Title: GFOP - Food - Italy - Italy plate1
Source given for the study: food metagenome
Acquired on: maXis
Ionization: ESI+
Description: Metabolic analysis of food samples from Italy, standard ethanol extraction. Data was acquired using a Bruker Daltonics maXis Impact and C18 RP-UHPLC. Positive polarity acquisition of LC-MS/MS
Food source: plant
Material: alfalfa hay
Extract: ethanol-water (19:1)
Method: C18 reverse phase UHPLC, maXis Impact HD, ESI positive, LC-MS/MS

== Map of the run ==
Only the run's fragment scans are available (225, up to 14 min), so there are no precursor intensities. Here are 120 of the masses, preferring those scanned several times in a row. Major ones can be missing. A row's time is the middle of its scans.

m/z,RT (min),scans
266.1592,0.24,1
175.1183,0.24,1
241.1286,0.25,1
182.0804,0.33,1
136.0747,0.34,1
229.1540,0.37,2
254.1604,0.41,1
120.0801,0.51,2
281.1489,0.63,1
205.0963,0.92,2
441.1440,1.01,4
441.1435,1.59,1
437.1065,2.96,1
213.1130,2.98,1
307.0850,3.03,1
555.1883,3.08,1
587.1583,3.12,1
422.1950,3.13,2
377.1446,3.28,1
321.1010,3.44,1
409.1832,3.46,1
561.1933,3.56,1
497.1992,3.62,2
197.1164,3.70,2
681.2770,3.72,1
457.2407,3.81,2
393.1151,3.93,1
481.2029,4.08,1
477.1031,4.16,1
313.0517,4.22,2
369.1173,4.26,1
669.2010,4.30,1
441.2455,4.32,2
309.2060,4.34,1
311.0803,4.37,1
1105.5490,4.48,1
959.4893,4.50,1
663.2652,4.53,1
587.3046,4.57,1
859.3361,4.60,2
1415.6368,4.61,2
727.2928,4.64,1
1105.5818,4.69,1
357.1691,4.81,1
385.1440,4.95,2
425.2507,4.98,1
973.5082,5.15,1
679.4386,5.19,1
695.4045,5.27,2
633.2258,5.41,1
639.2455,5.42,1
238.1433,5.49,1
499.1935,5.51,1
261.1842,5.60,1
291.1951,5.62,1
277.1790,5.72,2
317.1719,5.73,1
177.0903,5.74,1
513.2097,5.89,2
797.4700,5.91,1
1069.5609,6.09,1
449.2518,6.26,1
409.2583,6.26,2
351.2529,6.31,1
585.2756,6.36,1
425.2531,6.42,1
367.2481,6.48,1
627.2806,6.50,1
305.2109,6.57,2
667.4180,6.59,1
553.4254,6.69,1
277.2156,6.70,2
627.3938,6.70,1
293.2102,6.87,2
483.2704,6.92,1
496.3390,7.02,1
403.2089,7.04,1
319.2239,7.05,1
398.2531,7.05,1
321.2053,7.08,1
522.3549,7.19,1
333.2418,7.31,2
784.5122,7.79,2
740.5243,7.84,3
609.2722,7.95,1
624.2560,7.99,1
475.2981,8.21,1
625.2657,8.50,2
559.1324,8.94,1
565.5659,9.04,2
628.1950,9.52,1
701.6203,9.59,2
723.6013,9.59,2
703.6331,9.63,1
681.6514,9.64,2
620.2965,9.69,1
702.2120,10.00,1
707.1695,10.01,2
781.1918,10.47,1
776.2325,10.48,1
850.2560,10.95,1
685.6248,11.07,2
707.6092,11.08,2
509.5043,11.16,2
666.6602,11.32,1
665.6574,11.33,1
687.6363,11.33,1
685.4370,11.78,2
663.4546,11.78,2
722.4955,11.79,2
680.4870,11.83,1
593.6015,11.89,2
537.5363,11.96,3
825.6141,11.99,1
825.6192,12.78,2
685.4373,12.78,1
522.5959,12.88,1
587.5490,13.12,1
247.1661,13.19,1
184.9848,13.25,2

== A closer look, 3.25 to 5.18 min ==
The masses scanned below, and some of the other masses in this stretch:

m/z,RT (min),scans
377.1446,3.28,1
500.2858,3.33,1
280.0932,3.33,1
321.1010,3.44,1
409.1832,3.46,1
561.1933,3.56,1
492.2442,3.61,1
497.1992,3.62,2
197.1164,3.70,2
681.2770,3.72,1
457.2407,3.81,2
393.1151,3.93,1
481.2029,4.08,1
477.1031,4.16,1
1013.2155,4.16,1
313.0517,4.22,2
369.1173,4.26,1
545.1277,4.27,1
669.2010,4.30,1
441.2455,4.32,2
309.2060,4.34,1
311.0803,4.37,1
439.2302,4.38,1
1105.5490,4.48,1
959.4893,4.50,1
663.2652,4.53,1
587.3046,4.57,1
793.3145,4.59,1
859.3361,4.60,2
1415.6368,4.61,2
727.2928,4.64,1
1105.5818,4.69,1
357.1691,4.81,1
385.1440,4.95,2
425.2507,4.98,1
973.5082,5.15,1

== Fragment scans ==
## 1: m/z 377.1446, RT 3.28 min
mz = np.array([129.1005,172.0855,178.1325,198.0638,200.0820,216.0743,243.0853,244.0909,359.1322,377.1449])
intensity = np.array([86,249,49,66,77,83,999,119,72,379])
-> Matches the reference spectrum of Riboflavin. Formula C17H20N4O6, ion [M+H]+, structure C(C(O)C(O)C(O)CO)n1c2nc(=O)[nH]c(=O)c-2nc2cc(C)c(C)cc21.
Peaks:
- 377.1449: C17H21N4O6+ (precursor)
- 359.1322: C17H19N4O5+
- 172.0855: C10H10N3+

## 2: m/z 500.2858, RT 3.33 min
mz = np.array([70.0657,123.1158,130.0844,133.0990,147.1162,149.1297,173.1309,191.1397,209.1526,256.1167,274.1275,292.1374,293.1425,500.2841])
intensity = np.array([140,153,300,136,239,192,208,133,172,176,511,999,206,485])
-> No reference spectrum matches. No formula scored well. By mass alone: 173.1309 C13H17+, 147.1162 C11H15+, 123.1158 C9H15+.

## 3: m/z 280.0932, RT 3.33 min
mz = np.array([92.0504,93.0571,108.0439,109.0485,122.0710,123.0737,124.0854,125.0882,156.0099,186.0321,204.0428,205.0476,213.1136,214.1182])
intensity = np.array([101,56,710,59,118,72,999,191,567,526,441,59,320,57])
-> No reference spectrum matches. No formula scored well. By mass alone: 108.0439 C6H6NO+.

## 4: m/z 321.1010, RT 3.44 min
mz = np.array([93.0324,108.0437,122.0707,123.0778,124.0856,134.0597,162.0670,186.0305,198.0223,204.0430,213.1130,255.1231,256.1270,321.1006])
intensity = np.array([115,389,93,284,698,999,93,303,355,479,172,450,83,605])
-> Putatively N4-Acetylsulfamethazine (C14H16N4O3S, [M+H]+): CC(=O)Nc1ccc(S(=O)(=O)Nc2nc(C)cc(C)n2)cc1.
Peaks:
- 321.1006: C14H17N4O3S+ (precursor)
- 255.1231: C14H15N4O+
- 213.1130: C12H13N4+
- 204.0430: C6H10N3O3S+
- 186.0305: C11H6O3+•
- 134.0597: C8H8NO+ (piece *c1ccc(NC(C)=O)cc1)
- 124.0856: C6H10N3+ (piece *Nc1nc(C)cc(C)n1)
- 123.0778: C6H9N3+•
- 122.0707: C6H8N3+ (piece *Nc1nc(C)cc(C)n1)
- 108.0437: C6H6NO+
- 93.0324: C6H5O+

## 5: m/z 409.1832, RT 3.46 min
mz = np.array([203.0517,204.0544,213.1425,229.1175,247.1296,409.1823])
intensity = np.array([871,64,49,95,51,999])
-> Likely formula C19H30O8 ([M+Na]+, ion C19H30NaO8+).
Ranked candidates for C19H30O8 [M+Na]+:
- 23% Citroside A, CC(=O)C=C=C1C(C)(C)CC(O)CC1(C)OC1OC(CO)C(O)C(O)C1O
- 77% something else
Peaks:
- 409.1823: C19H30NaO8+ (precursor)
- 247.1296: C13H20NaO3+
- 203.0517: C6H12NaO6+

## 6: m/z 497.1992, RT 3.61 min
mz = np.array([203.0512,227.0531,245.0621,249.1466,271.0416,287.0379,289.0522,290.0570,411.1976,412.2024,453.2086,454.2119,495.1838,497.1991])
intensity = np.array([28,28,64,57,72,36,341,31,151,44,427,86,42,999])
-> Likely formula C22H34O11 ([M+Na]+, ion C22H34NaO11+).
Peaks:
- 497.1991: C22H34NaO11+ (precursor)
- 453.2086: C21H34NaO9+
- 411.1976: C19H32NaO8+
- 289.0522: C9H14NaO9+
- 287.0379: C11H11O9+
- 271.0416: C9H12NaO8+
- 249.1466: C15H21O3+
- 245.0621: C8H14NaO7+
- 227.0531: C10H11O6+
- 203.0512: C6H12NaO6+

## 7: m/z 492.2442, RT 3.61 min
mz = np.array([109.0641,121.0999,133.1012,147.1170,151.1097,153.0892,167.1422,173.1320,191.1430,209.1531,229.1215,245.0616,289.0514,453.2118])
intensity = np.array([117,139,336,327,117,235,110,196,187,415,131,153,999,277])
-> Comes out with scan 6, and the two masses fit one molecule, C22H34O11, as [M+Na]+ there and [M+NH4]+ here. The ion is then C22H38NO11+.
Peaks:
- 229.1215: C15H17O2+
- 209.1531: C13H21O2+
- 191.1430: C13H19O+
- 173.1320: C13H17+
- 167.1422: C11H19O+
- 153.0892: C9H13O2+
- 147.1170: C11H15+
- 133.1012: C10H13+
- 121.0999: C9H13+
- 109.0641: C7H9O+

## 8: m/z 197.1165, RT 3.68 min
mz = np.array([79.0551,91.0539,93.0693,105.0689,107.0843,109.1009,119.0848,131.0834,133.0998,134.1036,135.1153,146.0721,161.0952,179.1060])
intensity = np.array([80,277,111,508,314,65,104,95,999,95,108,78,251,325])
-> C11H16O3, seen as [M+H]+. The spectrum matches Loliolide, CC1(C)CC(O)CC2(C)OC(=O)C=C12 (MSI level 2).
Peaks:
- 179.1060: C11H15O2+
- 161.0952: C11H13O+
- 135.1153: C10H15+
- 133.0998: C10H13+
- 119.0848: C9H11+
- 109.1009: C8H13+
- 107.0843: C8H11+
- 105.0689: C8H9+
- 93.0693: C7H9+
- 91.0539: C7H7+

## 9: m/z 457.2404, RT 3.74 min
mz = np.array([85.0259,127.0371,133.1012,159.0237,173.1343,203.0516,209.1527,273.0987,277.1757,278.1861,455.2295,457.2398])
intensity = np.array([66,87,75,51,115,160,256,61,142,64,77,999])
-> Tentative composition C21H38NaO9+.
Peaks:
- 457.2398: C21H38NaO9+ (precursor)
- 277.1757: C15H26NaO3+
- 209.1527: C13H21O2+
- 203.0516: C6H12NaO6+
- 133.1012: C10H13+
- 85.0259: C2H6NaO2+

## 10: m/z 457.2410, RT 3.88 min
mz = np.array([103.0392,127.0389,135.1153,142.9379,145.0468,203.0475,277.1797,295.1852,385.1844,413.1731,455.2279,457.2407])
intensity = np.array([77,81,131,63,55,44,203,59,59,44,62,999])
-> Tentative composition C21H38NaO9+. A better scan would help confirm this.

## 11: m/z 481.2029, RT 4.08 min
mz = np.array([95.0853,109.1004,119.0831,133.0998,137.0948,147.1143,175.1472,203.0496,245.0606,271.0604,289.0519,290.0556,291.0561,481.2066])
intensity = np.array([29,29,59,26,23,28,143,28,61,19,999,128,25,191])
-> Likely formula C22H34O10 ([M+Na]+, ion C22H34NaO10+).
Peaks:
- 481.2066: C22H34NaO10+ (precursor)
- 289.0519: C9H14NaO9+
- 175.1472: C13H19+

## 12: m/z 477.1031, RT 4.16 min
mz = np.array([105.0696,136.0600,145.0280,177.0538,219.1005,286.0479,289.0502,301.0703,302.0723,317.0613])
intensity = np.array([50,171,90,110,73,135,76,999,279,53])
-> [M+H]+ of C22H20O12; a weak lead is Diosmetin 7-glucuronide, COc1ccc(-c2cc(=O)c3c(O)cc(OC4OC(C(=O)O)C(O)C(O)C4O)cc3o2)cc1O or something close to it.
Peaks:
- 301.0703: C16H13O6+
- 219.1005: C13H15O3+
- 177.0538: C10H9O3+
- 145.0280: C9H5O2+
- 105.0696: C8H9+

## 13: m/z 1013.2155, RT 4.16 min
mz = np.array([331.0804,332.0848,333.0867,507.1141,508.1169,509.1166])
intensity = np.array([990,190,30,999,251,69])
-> The ion is C46H45O26+.
Peaks:
- 331.0804: C17H15O7+

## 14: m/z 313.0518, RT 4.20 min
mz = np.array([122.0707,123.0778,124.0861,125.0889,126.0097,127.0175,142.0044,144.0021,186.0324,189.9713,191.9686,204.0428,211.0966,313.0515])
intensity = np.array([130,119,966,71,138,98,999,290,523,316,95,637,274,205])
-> Tentatively Cc1cc(C)nc(NS(=O)(=O)c2ccc(N)c(Cl)c2)n1 (C12H13ClN4O2S, [M+H]+). Class: Benzene and substituted derivatives.
Ranked candidates for C12H13ClN4O2S [M+H]+:
- 65% Cc1cc(C)nc(NS(=O)(=O)c2ccc(N)c(Cl)c2)n1
- 5% Cc1cc(C)nc(NS(=O)(=O)c2ccc(N)cc2Cl)n1
- 30% something else
Peaks:
- 313.0515: C12H14ClN4O2S+ (precursor)
- 211.0966: C12H11N4+
- 204.0428: C11H9ClN2+•
- 189.9713: C6H5ClNO2S+
- 186.0324: C6H8N3O2S+
- 142.0044: C6H5ClNO+
- 126.0097: C6H5ClN+
- 124.0861: C6H10N3+
- 123.0778: C6H9N3+•
- 122.0707: C6H8N3+

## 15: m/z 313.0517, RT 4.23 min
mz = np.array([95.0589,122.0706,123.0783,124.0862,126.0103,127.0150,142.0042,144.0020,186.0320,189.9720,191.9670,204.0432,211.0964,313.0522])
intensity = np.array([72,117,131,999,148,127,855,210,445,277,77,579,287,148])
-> Tentatively Cc1cc(C)nc(NS(=O)(=O)c2ccc(N)c(Cl)c2)n1 (C12H13ClN4O2S, [M+H]+).
Ranked candidates for C12H13ClN4O2S [M+H]+:
- 65% Cc1cc(C)nc(NS(=O)(=O)c2ccc(N)c(Cl)c2)n1
- 5% Cc1cc(C)nc(NS(=O)(=O)c2ccc(N)cc2Cl)n1
- 30% something else
Peaks:
- 313.0522: C12H14ClN4O2S+ (precursor)
- 211.0964: C12H11N4+
- 204.0432: C11H9ClN2+•
- 189.9720: C6H5ClNO2S+
- 186.0320: C6H8N3O2S+
- 142.0042: C6H5ClNO+
- 126.0103: C6H5ClN+
- 124.0862: C6H10N3+
- 123.0783: C6H9N3+•
- 122.0706: C6H8N3+
- 95.0589: C5H7N2+

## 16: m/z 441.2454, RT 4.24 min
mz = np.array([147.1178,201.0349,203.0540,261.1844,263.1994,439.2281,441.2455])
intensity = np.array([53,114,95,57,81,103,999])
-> Likely formula C21H38O8 ([M+Na]+, ion C21H38NaO8+).
Peaks:
- 441.2455: C21H38NaO8+ (precursor)
- 263.1994: C17H27O2+
- 203.0540: C8H11O6+
- 201.0349: C6H10NaO6+

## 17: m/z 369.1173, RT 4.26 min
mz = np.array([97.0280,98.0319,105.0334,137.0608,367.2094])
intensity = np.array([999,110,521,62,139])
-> Tentative composition C17H21O9+.
Peaks:
- 105.0334: C7H5O+
- 97.0280: C5H5O2+

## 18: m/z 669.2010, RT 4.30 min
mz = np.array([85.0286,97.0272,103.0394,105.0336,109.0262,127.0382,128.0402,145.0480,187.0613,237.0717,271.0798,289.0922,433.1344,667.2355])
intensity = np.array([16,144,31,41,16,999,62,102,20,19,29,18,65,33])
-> Likely formula C30H36O17 ([M+H]+, ion C30H37O17+).
Peaks:
- 145.0480: C6H9O4+
- 127.0382: C6H7O3+
- 105.0336: C7H5O+
- 97.0272: C5H5O2+

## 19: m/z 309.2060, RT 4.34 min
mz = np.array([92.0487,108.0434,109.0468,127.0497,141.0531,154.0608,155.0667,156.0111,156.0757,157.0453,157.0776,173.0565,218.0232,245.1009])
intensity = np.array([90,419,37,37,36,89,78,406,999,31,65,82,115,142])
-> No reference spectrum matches. No formula scored well. By mass alone: 92.0487 C6H6N+.

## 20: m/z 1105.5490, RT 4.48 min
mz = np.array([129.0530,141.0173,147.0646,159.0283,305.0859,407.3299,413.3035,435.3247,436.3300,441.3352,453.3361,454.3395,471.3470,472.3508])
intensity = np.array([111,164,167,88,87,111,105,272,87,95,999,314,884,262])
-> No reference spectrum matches. No formula scored well. By mass alone: 147.0646 C6H11O4+.

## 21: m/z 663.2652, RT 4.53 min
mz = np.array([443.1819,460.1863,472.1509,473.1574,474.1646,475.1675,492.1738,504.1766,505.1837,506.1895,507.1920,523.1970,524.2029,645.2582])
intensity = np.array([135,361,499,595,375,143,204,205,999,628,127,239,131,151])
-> Tentative composition C34H39N4O10+.
Peaks:
- 524.2029: C32H30NO6+
- 523.1970: C32H29NO6+•
- 506.1895: C27H28N3O7+
- 505.1837: C29H29O8+
- 504.1766: C32H26NO5+
- 492.1738: C26H26N3O7+
- 474.1646: C26H24N3O6+
- 473.1574: C28H25O7+
- 472.1509: C31H22NO4+
- 443.1819: C28H27O5+

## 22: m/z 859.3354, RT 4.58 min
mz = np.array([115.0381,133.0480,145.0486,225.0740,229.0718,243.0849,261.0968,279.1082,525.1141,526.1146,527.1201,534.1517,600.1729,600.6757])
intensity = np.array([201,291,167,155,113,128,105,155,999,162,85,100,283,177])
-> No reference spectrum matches. No formula scored well. By mass alone: 115.0381 C5H7O3+.

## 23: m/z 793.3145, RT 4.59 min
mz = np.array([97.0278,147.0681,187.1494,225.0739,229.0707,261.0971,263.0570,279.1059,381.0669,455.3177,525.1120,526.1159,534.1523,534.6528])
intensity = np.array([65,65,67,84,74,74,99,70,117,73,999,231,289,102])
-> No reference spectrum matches. No formula scored well. By mass alone: 97.0278 C5H5O2+.

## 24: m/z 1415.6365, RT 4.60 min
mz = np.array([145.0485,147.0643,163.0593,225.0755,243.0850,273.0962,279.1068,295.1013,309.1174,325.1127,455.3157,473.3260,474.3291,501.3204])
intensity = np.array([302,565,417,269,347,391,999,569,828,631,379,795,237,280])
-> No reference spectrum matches. No formula scored well. By mass alone: 163.0593 C6H11O5+. Often a marker: 163.0593 (hexose oxonium); isomers are possible.

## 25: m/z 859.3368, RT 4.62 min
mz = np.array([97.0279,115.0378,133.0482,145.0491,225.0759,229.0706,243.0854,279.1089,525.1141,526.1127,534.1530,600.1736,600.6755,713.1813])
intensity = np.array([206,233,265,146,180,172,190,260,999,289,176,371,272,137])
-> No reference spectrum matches. No formula scored well. By mass alone: 115.0378 C5H7O3+, 97.0279 C5H5O2+.

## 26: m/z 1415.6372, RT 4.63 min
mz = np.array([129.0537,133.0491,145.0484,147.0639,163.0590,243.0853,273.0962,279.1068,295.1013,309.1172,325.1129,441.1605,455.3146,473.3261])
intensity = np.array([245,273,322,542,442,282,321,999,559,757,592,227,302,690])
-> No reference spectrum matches. No formula scored well. By mass alone: 129.0537 C6H9O3+.

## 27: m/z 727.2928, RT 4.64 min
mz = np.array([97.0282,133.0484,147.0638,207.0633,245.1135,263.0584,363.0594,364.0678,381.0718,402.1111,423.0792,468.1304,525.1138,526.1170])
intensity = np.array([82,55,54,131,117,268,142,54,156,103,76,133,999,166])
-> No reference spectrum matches. No formula scored well. By mass alone: 97.0282 C5H5O2+.

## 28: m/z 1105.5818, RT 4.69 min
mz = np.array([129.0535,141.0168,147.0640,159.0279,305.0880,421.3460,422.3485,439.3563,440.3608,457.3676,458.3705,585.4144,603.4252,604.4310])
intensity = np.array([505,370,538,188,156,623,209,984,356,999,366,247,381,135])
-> The ion is C54H89O23+.
Peaks:
- 439.3563: C30H47O2+
- 421.3460: C30H45O+
- 159.0279: C6H7O5+
- 147.0640: C6H11O4+
- 141.0168: C6H5O4+
- 129.0535: C6H9O3+

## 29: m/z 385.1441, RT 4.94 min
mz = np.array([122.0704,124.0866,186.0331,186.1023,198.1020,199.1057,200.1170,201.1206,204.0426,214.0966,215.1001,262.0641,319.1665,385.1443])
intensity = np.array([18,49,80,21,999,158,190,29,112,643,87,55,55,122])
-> Likely formula C18H20N6O2S ([M+H]+, ion C18H21N6O2S+).
Ranked candidates for C18H20N6O2S [M+H]+:
- 23% Cc1cc(C)nc(Nc2ccc(S(=O)(=O)Nc3nc(C)cc(C)n3)cc2)n1 (in silico)
- 77% something else
Peaks:
- 385.1443: C18H21N6O2S+ (precursor)
- 262.0641: C12H12N3O2S+
- 214.0966: C12H12N3O+
- 200.1170: C12H14N3+
- 198.1020: C12H12N3+
- 124.0866: C6H10N3+

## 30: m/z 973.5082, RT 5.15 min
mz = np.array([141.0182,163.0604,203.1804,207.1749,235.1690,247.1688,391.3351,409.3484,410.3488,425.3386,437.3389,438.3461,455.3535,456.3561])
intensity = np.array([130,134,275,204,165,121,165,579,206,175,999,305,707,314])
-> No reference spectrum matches. No formula scored well. By mass alone: 141.0182 C6H5O4+.

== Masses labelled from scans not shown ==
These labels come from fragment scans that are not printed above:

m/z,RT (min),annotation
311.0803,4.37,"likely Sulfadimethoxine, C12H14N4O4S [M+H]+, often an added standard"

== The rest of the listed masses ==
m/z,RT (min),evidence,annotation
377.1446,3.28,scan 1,"putatively Riboflavin, C17H20N4O6 [M+H]+"
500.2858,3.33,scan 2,unassigned
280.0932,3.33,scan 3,unassigned
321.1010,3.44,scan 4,"putatively N4-Acetylsulfamethazine, C14H16N4O3S [M+H]+"
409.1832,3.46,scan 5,probably C19H30O8 [M+Na]+
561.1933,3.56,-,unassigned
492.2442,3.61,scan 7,probably C22H34O11 [M+NH4]+
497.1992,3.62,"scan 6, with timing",probably [M+Na]+ of the molecule that gives 492.2442 (C22H34O11)
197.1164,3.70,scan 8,"putatively Loliolide, C11H16O3 [M+H]+"
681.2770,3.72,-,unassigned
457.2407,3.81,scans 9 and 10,tentatively C21H38NaO9+
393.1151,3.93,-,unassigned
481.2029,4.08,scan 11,probably C22H34O10 [M+Na]+
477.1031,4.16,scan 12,"tentatively Diosmetin 7-glucuronide or an isomer, C22H20O12 [M+H]+"
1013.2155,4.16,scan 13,C46H45O26+
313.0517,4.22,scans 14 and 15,"tentatively Cc1cc(C)nc(NS(=O)(=O)c2ccc(N)c(Cl)c2)n1, C12H13ClN4O2S [M+H]+, often an added standard"
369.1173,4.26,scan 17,tentatively C17H21O9+
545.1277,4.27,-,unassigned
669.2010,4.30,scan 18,probably C30H36O17 [M+H]+
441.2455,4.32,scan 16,probably C21H38O8 [M+Na]+
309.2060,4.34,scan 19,unassigned
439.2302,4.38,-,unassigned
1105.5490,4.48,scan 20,unassigned
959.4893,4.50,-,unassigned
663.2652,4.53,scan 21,tentatively C34H39N4O10+
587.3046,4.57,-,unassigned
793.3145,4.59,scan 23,unassigned
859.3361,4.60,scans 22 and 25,unassigned
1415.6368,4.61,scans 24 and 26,unassigned
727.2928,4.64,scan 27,unassigned
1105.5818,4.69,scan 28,C54H89O23+
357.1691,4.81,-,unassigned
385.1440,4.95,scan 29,probably C18H20N6O2S [M+H]+
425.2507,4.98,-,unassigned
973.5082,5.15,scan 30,unassigned

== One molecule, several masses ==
- At 3.61 min, 2 masses probably come from one molecule, C22H34O11: 492.2442 [M+NH4]+ and 497.1992 [M+Na]+.